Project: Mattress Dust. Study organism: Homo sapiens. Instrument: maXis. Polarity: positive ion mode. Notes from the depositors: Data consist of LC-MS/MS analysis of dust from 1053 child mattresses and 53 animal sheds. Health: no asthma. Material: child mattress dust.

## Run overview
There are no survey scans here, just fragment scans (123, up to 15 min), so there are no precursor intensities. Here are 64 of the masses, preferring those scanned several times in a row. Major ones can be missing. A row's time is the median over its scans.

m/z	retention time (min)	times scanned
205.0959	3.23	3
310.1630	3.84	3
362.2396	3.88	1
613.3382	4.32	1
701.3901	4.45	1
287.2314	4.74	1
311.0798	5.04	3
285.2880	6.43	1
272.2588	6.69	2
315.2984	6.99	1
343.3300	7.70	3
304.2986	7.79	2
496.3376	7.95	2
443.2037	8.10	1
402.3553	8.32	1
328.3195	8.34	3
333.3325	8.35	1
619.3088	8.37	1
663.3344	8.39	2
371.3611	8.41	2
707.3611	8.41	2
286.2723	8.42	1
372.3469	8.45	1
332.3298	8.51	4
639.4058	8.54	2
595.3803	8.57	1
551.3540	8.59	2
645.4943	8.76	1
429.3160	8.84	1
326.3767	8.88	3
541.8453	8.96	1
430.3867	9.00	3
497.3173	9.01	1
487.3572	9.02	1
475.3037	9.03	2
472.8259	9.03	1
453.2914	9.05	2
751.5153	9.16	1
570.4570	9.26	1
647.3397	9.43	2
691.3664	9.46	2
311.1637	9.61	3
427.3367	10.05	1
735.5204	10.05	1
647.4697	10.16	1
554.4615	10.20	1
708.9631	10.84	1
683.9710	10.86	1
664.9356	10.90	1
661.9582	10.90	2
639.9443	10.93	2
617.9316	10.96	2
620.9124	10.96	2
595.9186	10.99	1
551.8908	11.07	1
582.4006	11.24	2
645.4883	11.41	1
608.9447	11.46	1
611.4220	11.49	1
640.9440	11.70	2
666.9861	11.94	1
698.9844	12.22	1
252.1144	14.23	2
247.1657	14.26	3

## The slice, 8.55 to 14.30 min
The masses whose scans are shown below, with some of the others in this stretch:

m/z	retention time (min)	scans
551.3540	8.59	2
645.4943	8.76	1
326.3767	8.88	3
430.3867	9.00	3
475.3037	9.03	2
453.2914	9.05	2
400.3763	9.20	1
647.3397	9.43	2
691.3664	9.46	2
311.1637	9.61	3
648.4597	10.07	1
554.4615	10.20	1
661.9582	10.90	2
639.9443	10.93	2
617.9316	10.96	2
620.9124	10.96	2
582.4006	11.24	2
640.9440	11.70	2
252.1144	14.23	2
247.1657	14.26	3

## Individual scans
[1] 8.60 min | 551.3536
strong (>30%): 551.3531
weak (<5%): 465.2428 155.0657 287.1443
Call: Best ion formula, uncertain: C31H51O8+. This scan alone may not settle the call. Confidence 0.81.
Annotated peaks:
  m/z 551.3531 C31H51O8+ precursor
  m/z 465.2428 C25H37O8+ (C6H14 lost)
  m/z 287.1443 C21H19O+

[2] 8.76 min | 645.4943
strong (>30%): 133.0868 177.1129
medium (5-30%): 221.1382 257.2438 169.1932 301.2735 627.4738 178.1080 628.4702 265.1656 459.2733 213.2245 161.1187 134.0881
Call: Losses from the precursor: NH3 to 628.4702. Small ions: 169.1932 C12H25+. Tentative formulas, best first: C37H65N4O5+, score 0.46; C34H69N4O5S+, score 0.22. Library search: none.

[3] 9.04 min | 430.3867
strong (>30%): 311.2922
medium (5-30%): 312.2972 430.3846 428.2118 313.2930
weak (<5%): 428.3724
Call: Best ion formula, uncertain: C25H52NO4+. Confidence 0.56.
Annotated peaks:
  m/z 430.3846 C25H52NO4+ precursor
  m/z 311.2922 C20H39O2+ (C5H13NO2 lost)
Possible structures for C25H52NO4 [M]+ (probability):
  bis(2-hydroxyethyl)-methyl-(2-octadecanoyloxyethyl)azanium, CCCCCCCCCCCCCCCCCC(=O)OCC[N+](C)(CCO)CCO: 0.39
  none of these: 0.61

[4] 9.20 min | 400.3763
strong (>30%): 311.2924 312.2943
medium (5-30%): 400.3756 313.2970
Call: [M]+ of C24H50NO3; a weak lead is 2-hydroxyethyl-dimethyl-(2-octadecanoyloxyethyl)azanium, CCCCCCCCCCCCCCCCCC(=O)OCC[N+](C)(C)CCO or something close to it. Confidence 0.59.
Annotated peaks:
  m/z 400.3756 C24H50NO3+ precursor
  m/z 311.2924 C20H39O2+ (C4H11NO lost)

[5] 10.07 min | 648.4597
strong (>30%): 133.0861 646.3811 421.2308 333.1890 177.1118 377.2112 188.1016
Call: Best ion formula, uncertain: C32H67NNaO10+. This ion alone may not settle the call. Confidence 0.87.
Annotated peaks:
  m/z 377.2112 C16H34NaO8+
  m/z 177.1118 C8H17O4+
  m/z 133.0861 C6H13O3+

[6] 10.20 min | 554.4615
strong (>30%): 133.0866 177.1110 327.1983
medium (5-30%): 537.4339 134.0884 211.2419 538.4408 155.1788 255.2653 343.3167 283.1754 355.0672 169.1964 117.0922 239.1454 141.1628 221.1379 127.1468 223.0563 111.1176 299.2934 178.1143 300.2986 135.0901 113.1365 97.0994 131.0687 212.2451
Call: [M+NH4]+ of C29H60O8; a weak lead is CCCCCCCCCCCCCCCOCCOCCOCCOCCOCCOCCOCCO or something close to it. Confidence 0.54. Class: Organooxygen compounds.
Annotated peaks:
  m/z 537.4339 C29H61O8+ (NH3 lost)
  m/z 327.1983 C14H31O8+
  m/z 299.2934 C19H39O2+
  m/z 283.1754 C12H27O7+
  m/z 255.2653 C17H35O+
  m/z 211.2419 C15H31+
  m/z 169.1964 C12H25+
  m/z 155.1788 C11H23+
  m/z 141.1628 C10H21+
  m/z 131.0687 C6H11O3+
  m/z 127.1468 C9H19+
  m/z 117.0922 C6H13O2+
  m/z 111.1176 C8H15+
  m/z 97.0994 C7H13+

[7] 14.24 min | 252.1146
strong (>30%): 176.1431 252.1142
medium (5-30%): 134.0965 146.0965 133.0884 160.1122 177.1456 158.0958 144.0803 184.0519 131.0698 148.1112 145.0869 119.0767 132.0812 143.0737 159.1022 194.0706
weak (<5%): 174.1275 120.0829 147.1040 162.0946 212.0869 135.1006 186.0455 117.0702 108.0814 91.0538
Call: Losses from the precursor: C5H8 to 184.0519. Small ions: 132.0812 C9H10N+. Tentative formulas, best first: C14H19ClNO+, score 0.27. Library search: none.

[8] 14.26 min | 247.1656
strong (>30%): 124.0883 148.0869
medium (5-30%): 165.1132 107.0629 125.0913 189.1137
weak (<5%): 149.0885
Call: Best ion formula, uncertain: C12H19N6+. Confidence 0.74.
Annotated peaks:
  m/z 189.1137 C10H13N4+ (C2H6N2 lost)
  m/z 165.1132 C8H13N4+ (C4H6N2 lost)
  m/z 148.0869 C8H10N3+ (C4H9N3 lost)
  m/z 124.0883 C6H10N3+ (C6H9N3 lost)

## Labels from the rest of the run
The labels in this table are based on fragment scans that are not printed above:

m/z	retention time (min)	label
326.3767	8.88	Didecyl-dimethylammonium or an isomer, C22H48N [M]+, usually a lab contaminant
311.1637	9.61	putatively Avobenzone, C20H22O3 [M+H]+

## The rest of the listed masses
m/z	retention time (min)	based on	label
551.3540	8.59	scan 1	tentatively C31H51O8+
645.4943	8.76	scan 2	unknown
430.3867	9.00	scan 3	tentatively C25H52NO4+
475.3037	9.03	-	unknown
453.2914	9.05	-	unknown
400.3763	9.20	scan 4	tentatively 2-hydroxyethyl-dimethyl-(2-octadecanoyloxyethyl)azanium or an isomer, C24H50NO3 [M]+, usually a lab contaminant
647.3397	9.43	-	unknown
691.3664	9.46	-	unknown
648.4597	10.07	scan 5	tentatively C32H67NNaO10+
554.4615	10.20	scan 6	tentatively CCCCCCCCCCCCCCCOCCOCCOCCOCCOCCOCCOCCO or an isomer, C29H60O8 [M+NH4]+, usually a lab contaminant
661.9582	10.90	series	likely an ethoxylated polymer, one of a series 44.026 Da apart in neutral mass
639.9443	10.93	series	likely an ethoxylated polymer, one of a series 44.026 Da apart in neutral mass
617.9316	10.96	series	likely an ethoxylated polymer, one of a series 44.026 Da apart in neutral mass
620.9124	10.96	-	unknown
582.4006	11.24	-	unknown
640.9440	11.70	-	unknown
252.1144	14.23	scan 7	unknown
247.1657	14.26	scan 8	tentatively C12H19N6+